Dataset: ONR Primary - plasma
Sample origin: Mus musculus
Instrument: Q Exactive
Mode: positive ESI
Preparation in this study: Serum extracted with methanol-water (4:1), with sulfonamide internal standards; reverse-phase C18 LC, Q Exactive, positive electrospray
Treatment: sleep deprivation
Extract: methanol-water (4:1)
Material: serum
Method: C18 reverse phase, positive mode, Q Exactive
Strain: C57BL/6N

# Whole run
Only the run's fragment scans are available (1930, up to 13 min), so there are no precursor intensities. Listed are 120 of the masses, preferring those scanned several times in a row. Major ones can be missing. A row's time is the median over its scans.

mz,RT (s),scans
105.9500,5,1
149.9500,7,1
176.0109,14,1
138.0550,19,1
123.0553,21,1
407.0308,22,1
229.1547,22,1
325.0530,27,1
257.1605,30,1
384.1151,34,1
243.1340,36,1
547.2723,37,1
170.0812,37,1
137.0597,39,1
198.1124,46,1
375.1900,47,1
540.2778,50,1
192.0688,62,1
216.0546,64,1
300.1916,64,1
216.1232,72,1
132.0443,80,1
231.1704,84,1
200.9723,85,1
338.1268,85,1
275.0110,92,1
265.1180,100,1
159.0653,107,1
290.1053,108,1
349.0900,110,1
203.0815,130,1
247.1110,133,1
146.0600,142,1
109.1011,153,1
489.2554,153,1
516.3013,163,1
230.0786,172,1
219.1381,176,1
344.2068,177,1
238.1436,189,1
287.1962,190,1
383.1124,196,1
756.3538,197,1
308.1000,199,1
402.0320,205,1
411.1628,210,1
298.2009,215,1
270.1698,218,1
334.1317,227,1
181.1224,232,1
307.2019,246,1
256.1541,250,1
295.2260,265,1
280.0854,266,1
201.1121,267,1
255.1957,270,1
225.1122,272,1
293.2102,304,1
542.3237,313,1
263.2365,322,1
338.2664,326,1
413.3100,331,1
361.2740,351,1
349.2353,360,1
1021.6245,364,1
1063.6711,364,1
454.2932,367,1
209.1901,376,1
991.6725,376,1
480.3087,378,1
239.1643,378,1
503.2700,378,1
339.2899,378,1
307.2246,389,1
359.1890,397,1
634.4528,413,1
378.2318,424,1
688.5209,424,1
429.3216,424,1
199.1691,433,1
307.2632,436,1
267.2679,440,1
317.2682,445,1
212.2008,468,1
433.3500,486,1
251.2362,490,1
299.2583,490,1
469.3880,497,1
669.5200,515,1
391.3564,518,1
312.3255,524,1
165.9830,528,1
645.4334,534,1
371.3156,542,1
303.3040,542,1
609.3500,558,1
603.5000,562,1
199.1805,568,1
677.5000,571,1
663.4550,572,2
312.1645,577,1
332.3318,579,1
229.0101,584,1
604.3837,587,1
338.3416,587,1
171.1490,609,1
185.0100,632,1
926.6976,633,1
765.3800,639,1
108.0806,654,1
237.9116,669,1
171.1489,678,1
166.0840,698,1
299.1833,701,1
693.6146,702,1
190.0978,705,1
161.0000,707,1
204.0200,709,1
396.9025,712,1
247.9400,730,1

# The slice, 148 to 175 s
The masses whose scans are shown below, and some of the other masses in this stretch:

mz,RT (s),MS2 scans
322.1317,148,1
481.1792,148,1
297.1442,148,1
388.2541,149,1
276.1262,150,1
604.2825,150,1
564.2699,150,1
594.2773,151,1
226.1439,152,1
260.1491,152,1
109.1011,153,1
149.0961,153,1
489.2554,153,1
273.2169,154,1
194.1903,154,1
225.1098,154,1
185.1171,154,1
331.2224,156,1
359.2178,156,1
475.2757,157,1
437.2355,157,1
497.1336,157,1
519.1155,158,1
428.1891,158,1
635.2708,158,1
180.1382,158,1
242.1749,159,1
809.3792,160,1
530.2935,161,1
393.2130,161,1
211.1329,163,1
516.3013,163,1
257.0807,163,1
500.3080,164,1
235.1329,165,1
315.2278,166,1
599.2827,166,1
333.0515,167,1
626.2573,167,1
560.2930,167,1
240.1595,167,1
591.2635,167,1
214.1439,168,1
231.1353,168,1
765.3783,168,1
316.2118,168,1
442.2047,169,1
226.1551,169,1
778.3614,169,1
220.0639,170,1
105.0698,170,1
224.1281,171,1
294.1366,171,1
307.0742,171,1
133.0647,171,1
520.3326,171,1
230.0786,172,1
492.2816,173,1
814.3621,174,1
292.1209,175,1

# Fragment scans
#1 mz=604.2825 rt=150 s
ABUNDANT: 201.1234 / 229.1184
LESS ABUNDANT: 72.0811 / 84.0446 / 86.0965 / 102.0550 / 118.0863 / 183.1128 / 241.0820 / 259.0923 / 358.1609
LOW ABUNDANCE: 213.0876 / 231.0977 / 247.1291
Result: [M+H]+ of C25H41N5O12; a weak lead is CC(C)C(NC(=O)C(N)CCC(=O)O)C(=O)NC(C(=O)NC(CCC(=O)O)C(=O)NC(CCC(=O)O)C(=O)O)C(C)C or something close to it. Class: Polypeptides.
Peak assignments: 72.0811: C4H10N+; 84.0446: C4H6NO+; 86.0965: C5H12N+; 102.0550: C4H8NO2+; 118.0863: C5H12NO2+; 183.1128: C9H15N2O2+; 201.1234: C9H17N2O3+; 213.0876: C9H13N2O4+; 229.1184: C10H17N2O4+; 231.0977: C9H15N2O5+; 241.0820: C10H13N2O5+; 259.0923: C10H15N2O6+; 358.1609: C15H24N3O7+

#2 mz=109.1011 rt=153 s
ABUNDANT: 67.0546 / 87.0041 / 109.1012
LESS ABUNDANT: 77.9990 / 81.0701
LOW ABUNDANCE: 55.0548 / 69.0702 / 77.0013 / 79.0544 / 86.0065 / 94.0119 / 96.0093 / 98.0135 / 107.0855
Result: Ion formula C8H13+; adduct and structure open.

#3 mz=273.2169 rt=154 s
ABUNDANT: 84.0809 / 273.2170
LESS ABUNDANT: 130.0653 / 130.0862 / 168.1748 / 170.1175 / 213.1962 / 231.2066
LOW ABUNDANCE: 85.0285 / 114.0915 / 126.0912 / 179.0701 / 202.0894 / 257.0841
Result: Likely 2-acetamido-6-(hexylamino)hexanoic acid, CCCCCCNCCCCC(NC(C)=O)C(=O)O or a close isomer (C14H28N2O3, [M+H]+). Class: Carboxylic acids and derivatives.
Ranked candidates for C14H28N2O3 [M+H]+: 24% 2-acetamido-6-(hexylamino)hexanoic acid, CCCCCCNCCCCC(NC(C)=O)C(=O)O; 76% not listed
Peak assignments: 84.0809: C5H10N+; 85.0285: C4H5O2+; 114.0915: C6H12NO+; 126.0912: C7H12NO+; 130.0653: C9H8N+; 130.0862: C6H12NO2+; 168.1748: C11H22N+; 170.1175: C9H16NO2+; 213.1962: C12H25N2O+ loss of C2H4O2; 231.2066: C12H27N2O2+ loss of C2H2O; 273.2170: precursor

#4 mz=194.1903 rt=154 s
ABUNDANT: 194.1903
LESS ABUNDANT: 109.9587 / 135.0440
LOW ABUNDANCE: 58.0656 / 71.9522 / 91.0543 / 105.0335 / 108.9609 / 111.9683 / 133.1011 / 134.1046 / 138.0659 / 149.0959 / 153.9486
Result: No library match. No confident formula. By mass alone: 58.0656 C3H8N+.

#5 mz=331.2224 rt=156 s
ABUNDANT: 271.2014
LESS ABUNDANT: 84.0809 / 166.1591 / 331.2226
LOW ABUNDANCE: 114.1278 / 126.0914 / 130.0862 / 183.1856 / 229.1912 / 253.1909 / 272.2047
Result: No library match. Formula candidates: C16H31N2O5+, score 0.87. The first would be C16H30N2O5 as [M+H]+. If C16H31N2O5+: fragment formulas: 271.2014 C14H27N2O3+, 229.1912 C12H25N2O2+, 166.1591 C11H20N+, 130.0862 C6H12NO2+, 84.0809 C5H10N+. Mass differences fit C2H4O2 to 271.2014.

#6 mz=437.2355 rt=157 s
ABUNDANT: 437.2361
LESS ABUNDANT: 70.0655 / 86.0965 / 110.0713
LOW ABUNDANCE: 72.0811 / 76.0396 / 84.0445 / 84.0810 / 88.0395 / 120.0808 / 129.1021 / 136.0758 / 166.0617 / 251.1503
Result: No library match. Formula candidates: C16H33N6O8+, score 0.13. By mass alone: 136.0758 C8H10NO+, 120.0808 C8H10N+, 110.0713 C5H8N3+, 88.0395 C3H6NO2+, 86.0965 C5H12N+, 84.0810 C5H10N+, 84.0445 C4H6NO+, 76.0396 C2H6NO2+, 72.0811 C4H10N+, 70.0655 C4H8N+. Often a marker: 110.0713 (histidine immonium), 86.0965 (leucine or isoleucine immonium), 84.0810 (lysine or pipecolate immonium); isomers are possible.

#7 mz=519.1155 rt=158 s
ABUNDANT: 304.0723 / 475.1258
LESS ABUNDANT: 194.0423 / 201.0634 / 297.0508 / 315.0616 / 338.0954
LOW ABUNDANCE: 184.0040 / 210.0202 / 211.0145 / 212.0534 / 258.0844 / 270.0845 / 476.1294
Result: Likely formula C20H24N4O9S ([M+Na]+, ion C20H24N4NaO9S+). Class: Carboxylic acids and derivatives. Another ion of the same compound would help confirm this.
Peak assignments: 184.0040: C5H7NNaO3S+; 194.0423: C7H9NNaO4+; 201.0634: C9H10N2NaO2+; 210.0202: C7H9NNaO3S+; 258.0844: C11H13N3NaO3+; 270.0845: C12H13N3NaO3+; 475.1258: C19H24N4NaO7S+ loss of CO2

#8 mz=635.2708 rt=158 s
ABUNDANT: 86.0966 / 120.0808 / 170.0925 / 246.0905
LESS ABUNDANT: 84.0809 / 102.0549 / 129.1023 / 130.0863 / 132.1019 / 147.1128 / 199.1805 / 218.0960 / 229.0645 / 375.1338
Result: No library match. No confident formula. By mass alone: 170.0925 C7H12N3O2+, 147.1128 C6H15N2O2+, 132.1019 C6H14NO2+, 130.0863 C6H12NO2+, 129.1023 C6H13N2O+, 120.0808 C8H10N+, 102.0549 C4H8NO2+, 86.0966 C5H12N+, 84.0809 C5H10N+. Often a marker: 120.0808 (phenylalanine immonium), 86.0966 (leucine or isoleucine immonium), 84.0809 (lysine or pipecolate immonium); isomers are possible.

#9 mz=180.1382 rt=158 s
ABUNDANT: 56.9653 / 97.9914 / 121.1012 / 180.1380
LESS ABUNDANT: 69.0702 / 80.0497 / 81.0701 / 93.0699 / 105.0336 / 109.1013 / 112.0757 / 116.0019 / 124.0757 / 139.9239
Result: Ion formula C11H18NO+; adduct and structure open.

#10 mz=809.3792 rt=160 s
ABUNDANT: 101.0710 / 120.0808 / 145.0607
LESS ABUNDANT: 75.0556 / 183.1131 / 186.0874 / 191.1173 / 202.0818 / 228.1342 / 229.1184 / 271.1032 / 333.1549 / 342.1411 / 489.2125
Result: Likely formula C34H52N10O13 ([M+H]+, ion C34H53N10O13+).
Peak assignments: 75.0556: C2H7N2O+; 101.0710: C4H9N2O+; 120.0808: C8H10N+; 145.0607: C5H9N2O3+; 183.1131: C9H15N2O2+; 186.0874: C7H12N3O3+; 191.1173: C11H15N2O+; 202.0818: C7H12N3O4+; 228.1342: C10H18N3O3+; 229.1184: C10H17N2O4+; 489.2125: C26H33O9+

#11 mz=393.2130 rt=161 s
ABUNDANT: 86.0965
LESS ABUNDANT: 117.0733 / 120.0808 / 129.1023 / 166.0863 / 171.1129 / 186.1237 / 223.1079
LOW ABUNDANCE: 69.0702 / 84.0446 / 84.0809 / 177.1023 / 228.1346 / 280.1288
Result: Likely formula C19H28N4O5 ([M+H]+, ion C19H29N4O5+). Class: Polypeptides.
Ranked candidates for C19H28N4O5 [M+H]+: 14% CCC(C)C(N)C(=O)NCC(=O)NCC(=O)NC(Cc1ccccc1)C(=O)O (in silico); 6% CC(C)CC(N)C(=O)NCC(=O)NCC(=O)NC(Cc1ccccc1)C(=O)O (in silico); 80% not listed
Peak assignments: 69.0702: C5H9+; 84.0446: C4H6NO+; 84.0809: C5H10N+; 86.0965: C5H12N+; 120.0808: C8H10N+; 129.1023: C6H13N2O+; 166.0863: C9H12NO2+; 171.1129: C8H15N2O2+; 177.1023: C10H13N2O+; 186.1237: C8H16N3O2+; 223.1079: C11H15N2O3+; 228.1346: C10H18N3O3+; 280.1288: C13H18N3O4+

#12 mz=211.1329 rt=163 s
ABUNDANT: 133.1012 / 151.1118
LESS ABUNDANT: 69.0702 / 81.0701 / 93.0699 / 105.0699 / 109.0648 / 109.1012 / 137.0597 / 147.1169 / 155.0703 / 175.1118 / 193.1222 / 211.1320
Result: C12H18O3, seen as [M+H]+. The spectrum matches Jasmonic acid, C1CC(=O)C(CC=CCC)C1CC(=O)O (MSI level 2). Compound class: Lipids and lipid-like molecules / Fatty Acyls.
Peak assignments: 69.0702: C5H9+ (*CC=CCC); 81.0701: C6H9+; 93.0699: C7H9+; 105.0699: C8H9+; 109.0648: C7H9O+; 109.1012: C8H13+; 133.1012: C10H13+ loss of C2H6O3; 137.0597: C8H9O2+ loss of C4H10O; 147.1169: C11H15+ loss of CH2O2 + H2O; 151.1118: C10H15O+ (*C1CCC(=O)C1CC=CCC); 155.0703: C8H11O3+ (*CC1C(=O)CCC1CC(=O)O); 175.1118: C12H15O+ loss of 2 H2O; 193.1222: C12H17O2+ loss of H2O; 211.1320: precursor

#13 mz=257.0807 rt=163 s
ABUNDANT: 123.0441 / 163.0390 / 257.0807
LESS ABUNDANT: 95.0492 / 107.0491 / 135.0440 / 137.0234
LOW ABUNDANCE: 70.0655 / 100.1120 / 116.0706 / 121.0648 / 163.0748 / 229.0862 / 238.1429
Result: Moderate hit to Dihydrodaidzein, O=C1c2ccc(O)cc2OCC1c1ccc(O)cc1; C15H12O4 as [M+H]+. The formula is firmer than the structure.
Peak assignments: 95.0492: C6H7O+; 107.0491: C7H7O+; 121.0648: C8H9O+; 123.0441: C7H7O2+; 135.0440: C8H7O2+; 137.0234: C7H5O3+; 163.0390: C9H7O3+ loss of C6H6O; 229.0862: C14H13O3+ loss of CO; 257.0807: precursor

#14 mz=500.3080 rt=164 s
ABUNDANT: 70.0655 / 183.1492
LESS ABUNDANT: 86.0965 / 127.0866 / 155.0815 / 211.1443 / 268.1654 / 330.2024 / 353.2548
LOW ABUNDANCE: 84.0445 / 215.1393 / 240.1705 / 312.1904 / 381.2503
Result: Likely formula C23H41N5O7 ([M+H]+, ion C23H42N5O7+). Class: Polypeptides.
Peak assignments: 70.0655: C4H8N+; 84.0445: C4H6NO+; 86.0965: C5H12N+; 127.0866: C6H11N2O+; 155.0815: C7H11N2O2+; 183.1492: C10H19N2O+; 211.1443: C11H19N2O2+; 215.1393: C10H19N2O3+; 240.1705: C12H22N3O2+; 268.1654: C13H22N3O3+; 330.2024: C15H28N3O5+; 381.2503: C19H33N4O4+

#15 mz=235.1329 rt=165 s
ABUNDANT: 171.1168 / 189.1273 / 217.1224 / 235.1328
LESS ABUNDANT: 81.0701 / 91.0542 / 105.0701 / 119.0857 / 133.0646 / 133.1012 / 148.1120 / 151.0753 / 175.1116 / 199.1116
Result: Ion formula C14H19O3+; adduct and structure open.
Peak assignments: 81.0701: C6H9+; 91.0542: C7H7+; 105.0701: C8H9+; 119.0857: C9H11+; 133.0646: C9H9O+; 133.1012: C10H13+; 151.0753: C9H11O2+ loss of C5H8O; 171.1168: C13H15+ loss of CH2O2 + H2O; 175.1116: C12H15O+ loss of C2H4O2; 189.1273: C13H17O+ loss of CH2O2; 199.1116: C14H15O+ loss of 2 H2O; 217.1224: C14H17O2+ loss of H2O; 235.1328: precursor

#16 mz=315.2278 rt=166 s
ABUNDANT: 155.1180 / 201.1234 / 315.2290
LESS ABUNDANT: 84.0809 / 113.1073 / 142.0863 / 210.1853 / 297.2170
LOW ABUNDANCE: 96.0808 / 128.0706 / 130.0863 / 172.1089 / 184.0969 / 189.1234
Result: Likely formula C16H30N2O4 ([M+H]+, ion C16H31N2O4+). Class: Carboxylic acids and derivatives.
Ranked candidates for C16H30N2O4 [M+H]+: 15% CCCCCC(=O)CCNCCCCC(NC(C)=O)C(=O)O (in silico); 85% not listed
Peak assignments: 84.0809: C5H10N+; 96.0808: C6H10N+; 113.1073: C6H13N2+; 128.0706: C6H10NO2+; 130.0863: C6H12NO2+; 142.0863: C7H12NO2+; 155.1180: C8H15N2O+; 184.0969: C9H14NO3+; 189.1234: C8H17N2O3+; 201.1234: C9H17N2O3+; 210.1853: C13H24NO+; 297.2170: C16H29N2O3+ loss of H2O; 315.2290: precursor

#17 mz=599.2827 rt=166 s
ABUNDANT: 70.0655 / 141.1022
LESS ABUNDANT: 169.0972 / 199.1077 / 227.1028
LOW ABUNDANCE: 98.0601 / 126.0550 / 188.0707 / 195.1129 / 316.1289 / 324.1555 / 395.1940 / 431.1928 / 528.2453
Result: Likely formula C29H38N6O8 ([M+H]+, ion C29H39N6O8+).
Ranked candidates for C29H38N6O8 [M+H]+: 22% CC(N)C(=O)N1CCCC1C(=O)N1CCCC1C(=O)NC(CCC(=O)O)C(=O)NC(Cc1c[nH]c2ccccc12)C(=O)O (in silico); 78% not listed
Peak assignments: 70.0655: C4H8N+; 98.0601: C5H8NO+; 126.0550: C6H8NO2+; 141.1022: C7H13N2O+; 169.0972: C8H13N2O2+; 195.1129: C10H15N2O2+; 199.1077: C9H15N2O3+; 227.1028: C10H15N2O4+; 316.1289: C16H18N3O4+; 431.1928: C21H27N4O6+; 528.2453: C26H34N5O7+ loss of C3H5NO

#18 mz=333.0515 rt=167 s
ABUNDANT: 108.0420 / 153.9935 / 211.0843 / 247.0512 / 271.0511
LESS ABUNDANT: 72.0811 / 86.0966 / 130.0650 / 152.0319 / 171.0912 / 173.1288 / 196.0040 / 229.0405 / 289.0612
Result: Likely formula C13H14N2O5S ([M+Na]+, ion C13H14N2NaO5S+).
Peak assignments: 72.0811: C4H10N+; 108.0420: C4H7NNaO+; 130.0650: C9H8N+; 152.0319: C5H7NNaO3+; 153.9935: C4H5NNaO2S+; 171.0912: C11H11N2+; 211.0843: C11H12N2NaO+; 229.0405: C10H10N2NaOS+; 247.0512: C10H12N2NaO2S+ loss of C3H2O3; 271.0511: C12H12N2NaO2S+ loss of CH2O3; 289.0612: C12H14N2NaO3S+ loss of CO2

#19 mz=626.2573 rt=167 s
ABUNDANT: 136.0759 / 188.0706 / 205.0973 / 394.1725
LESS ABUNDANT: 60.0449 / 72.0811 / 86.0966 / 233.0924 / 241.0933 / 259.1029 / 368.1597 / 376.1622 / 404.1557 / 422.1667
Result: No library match. No confident formula. By mass alone: 136.0759 C8H10NO+, 86.0966 C5H12N+, 72.0811 C4H10N+, 60.0449 C2H6NO+. Often a marker: 136.0759 (tyrosine immonium); isomers are possible.

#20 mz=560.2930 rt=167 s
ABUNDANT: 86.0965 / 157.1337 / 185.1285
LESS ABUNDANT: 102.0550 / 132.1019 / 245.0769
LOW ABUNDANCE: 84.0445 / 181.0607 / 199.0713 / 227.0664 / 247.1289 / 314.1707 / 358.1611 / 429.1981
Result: Likely formula C24H41N5O10 ([M+H]+, ion C24H42N5O10+).
Peak assignments: 84.0445: C4H6NO+; 86.0965: C5H12N+; 102.0550: C4H8NO2+; 132.1019: C6H14NO2+; 157.1337: C8H17N2O+; 181.0607: C8H9N2O3+; 185.1285: C9H17N2O2+; 199.0713: C8H11N2O4+; 227.0664: C9H11N2O5+; 245.0769: C9H13N2O6+; 247.1289: C10H19N2O5+; 314.1707: C14H24N3O5+; 358.1611: C15H24N3O7+; 429.1981: C18H29N4O8+

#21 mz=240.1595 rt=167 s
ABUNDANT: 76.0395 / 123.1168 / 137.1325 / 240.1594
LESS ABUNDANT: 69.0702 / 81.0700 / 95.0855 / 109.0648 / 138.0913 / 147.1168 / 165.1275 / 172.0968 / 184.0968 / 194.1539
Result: Likely formula C13H21NO3 ([M+H]+, ion C13H22NO3+).
Ranked candidates for C13H21NO3 [M+H]+: 10% CC(C)=CCCC(C)=CCC(=O)NCC(=O)O (in silico); 4% C=C(C)C(CC=C(C)C)CC(=O)NCC(=O)O (in silico); 86% not listed
Peak assignments: 69.0702: C5H9+; 76.0395: C2H6NO2+; 81.0700: C6H9+; 95.0855: C7H11+; 109.0648: C7H9O+; 123.1168: C9H15+; 137.1325: C10H17+; 138.0913: C8H12NO+; 147.1168: C11H15+ loss of C2H7NO3; 165.1275: C11H17O+ loss of C2H5NO2; 172.0968: C8H14NO3+ loss of C5H8; 184.0968: C9H14NO3+ loss of C4H8; 194.1539: C12H20NO+ loss of CH2O2; 240.1594: precursor

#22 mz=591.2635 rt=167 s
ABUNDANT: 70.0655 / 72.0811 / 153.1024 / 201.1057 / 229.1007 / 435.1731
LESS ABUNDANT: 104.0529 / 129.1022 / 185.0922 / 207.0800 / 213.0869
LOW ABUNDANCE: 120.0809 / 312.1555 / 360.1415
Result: Likely formula C24H42N6O7S2 ([M+H]+, ion C24H43N6O7S2+). Class: Polypeptides.
Ranked candidates for C24H42N6O7S2 [M+H]+: 18% CSCCC(NC(=O)C(CCSC)NC(=O)C1CCCN1C(=O)C(NC(=O)CN)C(C)C)C(=O)NCC(=O)O (in silico); 82% not listed
Peak assignments: 70.0655: C4H8N+; 72.0811: C4H10N+; 104.0529: C4H10NS+; 120.0809: C8H10N+; 129.1022: C6H13N2O+; 153.1024: C8H13N2O+; 185.0922: C8H13N2O3+; 201.1057: C9H17N2OS+; 213.0869: C9H13N2O4+; 360.1415: C15H26N3O3S2+; 435.1731: C17H31N4O5S2+

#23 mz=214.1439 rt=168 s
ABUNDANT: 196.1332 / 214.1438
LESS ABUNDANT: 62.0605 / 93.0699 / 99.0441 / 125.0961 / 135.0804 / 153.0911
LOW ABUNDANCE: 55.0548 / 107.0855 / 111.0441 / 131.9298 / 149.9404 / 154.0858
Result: Ion formula C11H20NO3+; adduct and structure open.
Peak assignments: 55.0548: C4H7+; 62.0605: C2H8NO+; 93.0699: C7H9+; 99.0441: C5H7O2+; 107.0855: C8H11+; 111.0441: C6H7O2+; 125.0961: C8H13O+ loss of C3H7NO2; 135.0804: C9H11O+; 153.0911: C9H13O2+ loss of C2H7NO; 154.0858: C8H12NO2+ loss of C3H8O; 196.1332: C11H18NO2+ loss of H2O; 214.1438: precursor

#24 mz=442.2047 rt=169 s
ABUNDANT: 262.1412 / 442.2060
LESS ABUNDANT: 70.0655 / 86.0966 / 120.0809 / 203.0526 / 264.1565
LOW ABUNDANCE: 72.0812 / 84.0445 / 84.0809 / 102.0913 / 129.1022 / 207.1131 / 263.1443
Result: Likely formula C19H33NO9 ([M+Na]+, ion C19H33NNaO9+).
Peak assignments: 70.0655: C4H8N+; 72.0812: C4H10N+; 84.0445: C4H6NO+; 84.0809: C5H10N+; 86.0966: C5H12N+; 102.0913: C5H12NO+; 120.0809: C8H10N+; 203.0526: C6H12NaO6+; 262.1412: C13H21NNaO3+; 264.1565: C13H23NNaO3+; 442.2060: precursor

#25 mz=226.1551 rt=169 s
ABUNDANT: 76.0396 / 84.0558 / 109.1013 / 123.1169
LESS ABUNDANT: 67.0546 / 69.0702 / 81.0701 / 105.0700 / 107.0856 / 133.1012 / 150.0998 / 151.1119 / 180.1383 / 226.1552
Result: Ion formula probably C11H20N3O2+.
Peak assignments: 67.0546: C5H7+; 69.0702: C5H9+; 76.0396: C2H6NO2+; 81.0701: C6H9+; 84.0558: C3H6N3+; 105.0700: C8H9+; 107.0856: C8H11+; 109.1013: C8H13+; 123.1169: C9H15+; 133.1012: C10H13+ loss of CH7N3O2; 151.1119: C10H15O+ loss of CH5N3O; 226.1552: precursor

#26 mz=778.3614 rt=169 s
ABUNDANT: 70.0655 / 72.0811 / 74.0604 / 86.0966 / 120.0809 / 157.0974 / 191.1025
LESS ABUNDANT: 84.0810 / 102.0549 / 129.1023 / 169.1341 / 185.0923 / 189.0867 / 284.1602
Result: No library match. No confident formula. By mass alone: 169.1341 C9H17N2O+, 157.0974 C7H13N2O2+, 129.1023 C6H13N2O+, 120.0809 C8H10N+, 102.0549 C4H8NO2+, 86.0966 C5H12N+, 84.0810 C5H10N+, 74.0604 C3H8NO+, 72.0811 C4H10N+, 70.0655 C4H8N+. Often a marker: 120.0809 (phenylalanine immonium), 86.0966 (leucine or isoleucine immonium), 84.0810 (lysine or pipecolate immonium); isomers are possible.

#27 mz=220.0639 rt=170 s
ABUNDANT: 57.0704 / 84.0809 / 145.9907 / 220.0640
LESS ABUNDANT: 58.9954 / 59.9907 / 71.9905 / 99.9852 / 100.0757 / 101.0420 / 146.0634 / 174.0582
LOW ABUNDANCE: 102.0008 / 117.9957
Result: Likely formula C8H13NO4S ([M+H]+, ion C8H14NO4S+).
Peak assignments: 57.0704: C4H9+; 58.9954: C2H3S+; 59.9907: CH2NS+; 71.9905: C2H2NS+; 84.0809: C5H10N+; 99.9852: C3H2NOS+; 100.0757: C5H10NO+; 101.0420: C5H9S+; 102.0008: C3H4NOS+; 117.9957: C3H4NO2S+; 145.9907: C4H4NO3S+ loss of C4H10O; 146.0634: C6H12NOS+ loss of C2H2O3; 174.0582: C7H12NO2S+ loss of CH2O2; 220.0640: precursor

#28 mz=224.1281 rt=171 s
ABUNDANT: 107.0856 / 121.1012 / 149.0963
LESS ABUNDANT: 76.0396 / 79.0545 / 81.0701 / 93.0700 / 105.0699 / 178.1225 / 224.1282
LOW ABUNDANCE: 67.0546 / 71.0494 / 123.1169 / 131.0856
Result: Ion formula C12H18NO3+; adduct and structure open. Class: Carboxylic acids and derivatives.
Peak assignments: 67.0546: C5H7+; 71.0494: C4H7O+; 76.0396: C2H6NO2+; 79.0545: C6H7+; 81.0701: C6H9+; 93.0700: C7H9+; 105.0699: C8H9+; 107.0856: C8H11+; 121.1012: C9H13+; 123.1169: C9H15+; 131.0856: C10H11+ loss of C2H7NO3; 149.0963: C10H13O+ loss of C2H5NO2; 178.1225: C11H16NO+ loss of CH2O2; 224.1282: precursor

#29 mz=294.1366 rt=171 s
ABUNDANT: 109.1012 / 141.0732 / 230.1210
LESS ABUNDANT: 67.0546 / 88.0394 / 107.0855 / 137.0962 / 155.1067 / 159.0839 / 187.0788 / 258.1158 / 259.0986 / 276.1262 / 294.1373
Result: Likely formula C12H23NO5S ([M+H]+, ion C12H24NO5S+). Class: Carboxylic acids and derivatives.
Peak assignments: 67.0546: C5H7+; 88.0394: C3H6NO2+; 107.0855: C8H11+; 109.1012: C8H13+; 137.0962: C9H13O+; 141.0732: C8H13S+; 155.1067: C9H15O2+; 159.0839: C8H15OS+; 187.0788: C9H15O2S+; 230.1210: C11H20NO2S+ loss of CH2O2 + H2O; 258.1158: C12H20NO3S+ loss of 2 H2O; 276.1262: C12H22NO4S+ loss of H2O; 294.1373: precursor

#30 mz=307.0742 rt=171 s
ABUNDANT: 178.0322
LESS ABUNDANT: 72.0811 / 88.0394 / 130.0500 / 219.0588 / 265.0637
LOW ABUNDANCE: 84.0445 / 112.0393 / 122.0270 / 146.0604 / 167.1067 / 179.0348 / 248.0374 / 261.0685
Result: Likely formula C14H14N2O4S ([M+H]+, ion C14H15N2O4S+). Class: Carboxylic acids and derivatives.
Peak assignments: 72.0811: C4H10N+; 84.0445: C4H6NO+; 88.0394: C3H6NO2+; 112.0393: C5H6NO2+; 130.0500: C5H8NO3+; 178.0322: C9H8NOS+; 219.0588: C11H11N2OS+ loss of C3H4O3; 248.0374: C12H10NO3S+ loss of C2H5NO; 261.0685: C13H13N2O2S+ loss of CH2O2; 265.0637: C12H13N2O3S+ loss of C2H2O

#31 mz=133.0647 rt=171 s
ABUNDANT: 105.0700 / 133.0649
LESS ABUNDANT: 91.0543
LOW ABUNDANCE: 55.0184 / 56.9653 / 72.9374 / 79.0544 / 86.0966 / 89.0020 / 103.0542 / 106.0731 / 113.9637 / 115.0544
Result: Ion formula C9H9O+; adduct and structure open.
Peak assignments: 79.0544: C6H7+ loss of C3H2O; 91.0543: C7H7+ loss of C2H2O; 103.0542: C8H7+ loss of CH2O; 105.0700: C8H9+ loss of CO; 133.0649: precursor

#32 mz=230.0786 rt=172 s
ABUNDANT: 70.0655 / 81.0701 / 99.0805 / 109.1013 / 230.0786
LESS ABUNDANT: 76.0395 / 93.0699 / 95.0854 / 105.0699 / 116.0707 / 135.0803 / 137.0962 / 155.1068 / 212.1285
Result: [M+Na]+ of C11H13NO3; best candidate, uncertain: Phenylpropionylglycine, O=C(O)CNC(=O)CCc1ccccc1. Another ion of the same compound would help confirm this.
Peak assignments: 70.0655: C4H8N+; 76.0395: C2H6NO2+; 81.0701: C6H9+; 93.0699: C7H9+; 95.0854: C7H11+; 99.0805: C6H11O+; 105.0699: C8H9+; 109.1013: C8H13+; 116.0707: C5H10NO2+; 135.0803: C9H11O+ loss of C2H2NNaO2; 137.0962: C9H13O+ loss of C2NNaO2; 230.0786: precursor

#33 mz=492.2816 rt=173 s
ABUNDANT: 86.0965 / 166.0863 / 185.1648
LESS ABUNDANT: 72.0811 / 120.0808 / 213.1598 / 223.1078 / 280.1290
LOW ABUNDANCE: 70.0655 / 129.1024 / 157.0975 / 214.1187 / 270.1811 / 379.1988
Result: Likely formula C24H37N5O6 ([M+H]+, ion C24H38N5O6+). Class: Polypeptides.
Ranked candidates for C24H37N5O6 [M+H]+: 20% CCC(C)C(N)C(=O)NC(C(=O)NCC(=O)NCC(=O)NC(Cc1ccccc1)C(=O)O)C(C)C (in silico); 3% CC(C)CC(N)C(=O)NC(C(=O)NCC(=O)NCC(=O)NC(Cc1ccccc1)C(=O)O)C(C)C (in silico); 77% not listed
Peak assignments: 72.0811: C4H10N+; 86.0965: C5H12N+; 120.0808: C8H10N+; 157.0975: C7H13N2O2+; 166.0863: C9H12NO2+; 185.1648: C10H21N2O+; 213.1598: C11H21N2O2+; 223.1078: C11H15N2O3+; 270.1811: C13H24N3O3+; 280.1290: C13H18N3O4+

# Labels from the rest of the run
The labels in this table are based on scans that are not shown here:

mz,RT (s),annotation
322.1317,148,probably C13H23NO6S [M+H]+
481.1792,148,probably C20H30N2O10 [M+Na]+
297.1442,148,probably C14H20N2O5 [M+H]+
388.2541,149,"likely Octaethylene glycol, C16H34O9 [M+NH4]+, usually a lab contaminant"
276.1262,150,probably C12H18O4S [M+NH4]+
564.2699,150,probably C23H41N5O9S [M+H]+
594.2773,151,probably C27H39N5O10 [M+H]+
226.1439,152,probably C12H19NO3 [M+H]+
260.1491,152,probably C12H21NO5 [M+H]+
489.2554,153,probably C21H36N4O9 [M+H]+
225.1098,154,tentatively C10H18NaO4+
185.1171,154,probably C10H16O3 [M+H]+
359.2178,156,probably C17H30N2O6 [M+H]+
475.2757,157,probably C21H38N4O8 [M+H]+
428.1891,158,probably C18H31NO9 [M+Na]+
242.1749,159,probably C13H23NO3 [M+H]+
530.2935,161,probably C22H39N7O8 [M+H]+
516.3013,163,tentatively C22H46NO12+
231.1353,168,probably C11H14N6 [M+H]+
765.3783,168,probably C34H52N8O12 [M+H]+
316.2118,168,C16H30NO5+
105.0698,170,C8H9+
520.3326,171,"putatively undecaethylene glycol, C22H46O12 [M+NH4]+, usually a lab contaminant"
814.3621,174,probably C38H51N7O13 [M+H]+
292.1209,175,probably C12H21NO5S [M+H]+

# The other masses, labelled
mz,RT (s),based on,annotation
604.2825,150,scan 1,"tentatively CC(C)C(NC(=O)C(N)CCC(=O)O)C(=O)NC(C(=O)NC(CCC(=O)O)C(=O)NC(CCC(=O)O)C(=O)O)C(C)C or an isomer, C25H41N5O12 [M+H]+"
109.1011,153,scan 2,probably C8H13+
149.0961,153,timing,probably [M+H-2H2O]+ of the molecule that gives 185.1171 (C10H16O3)
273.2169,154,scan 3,"likely 2-acetamido-6-(hexylamino)hexanoic acid or an isomer, C14H28N2O3 [M+H]+"
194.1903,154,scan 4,unassigned
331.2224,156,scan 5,unassigned
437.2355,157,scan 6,unassigned
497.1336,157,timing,probably [M+H]+ of the molecule that gives 519.1155 (C20H24N4O9S)
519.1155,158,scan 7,probably C20H24N4O9S [M+Na]+
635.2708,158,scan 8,unassigned
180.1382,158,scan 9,probably C11H18NO+
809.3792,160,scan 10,probably C34H52N10O13 [M+H]+
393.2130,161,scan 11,probably C19H28N4O5 [M+H]+
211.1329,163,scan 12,"putatively Jasmonic acid, C12H18O3 [M+H]+"
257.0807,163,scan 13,"tentatively Dihydrodaidzein or an isomer, C15H12O4 [M+H]+"
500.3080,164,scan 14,probably C23H41N5O7 [M+H]+
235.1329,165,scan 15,C14H19O3+
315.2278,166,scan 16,probably C16H30N2O4 [M+H]+
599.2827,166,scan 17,probably C29H38N6O8 [M+H]+
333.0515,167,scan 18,probably C13H14N2O5S [M+Na]+
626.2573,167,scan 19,unassigned
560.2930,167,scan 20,probably C24H41N5O10 [M+H]+
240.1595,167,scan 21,probably C13H21NO3 [M+H]+
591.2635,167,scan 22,probably C24H42N6O7S2 [M+H]+
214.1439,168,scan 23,C11H20NO3+
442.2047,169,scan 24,probably C19H33NO9 [M+Na]+
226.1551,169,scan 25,tentatively C11H20N3O2+
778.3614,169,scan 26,unassigned
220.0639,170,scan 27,probably C8H13NO4S [M+H]+
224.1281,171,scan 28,C12H18NO3+
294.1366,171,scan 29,probably C12H23NO5S [M+H]+
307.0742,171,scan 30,probably C14H14N2O4S [M+H]+
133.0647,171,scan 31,C9H9O+
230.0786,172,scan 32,"tentatively Phenylpropionylglycine, C11H13NO3 [M+Na]+"
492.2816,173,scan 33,probably C24H37N5O6 [M+H]+

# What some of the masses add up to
- At 154 s, 2 masses probably come from one molecule, C10H16O3: 185.1171 [M+H]+ and 149.0961 [M+H-2H2O]+.
- At 158 s, 2 masses probably come from one molecule, C20H24N4O9S: 519.1155 [M+Na]+ and 497.1336 [M+H]+.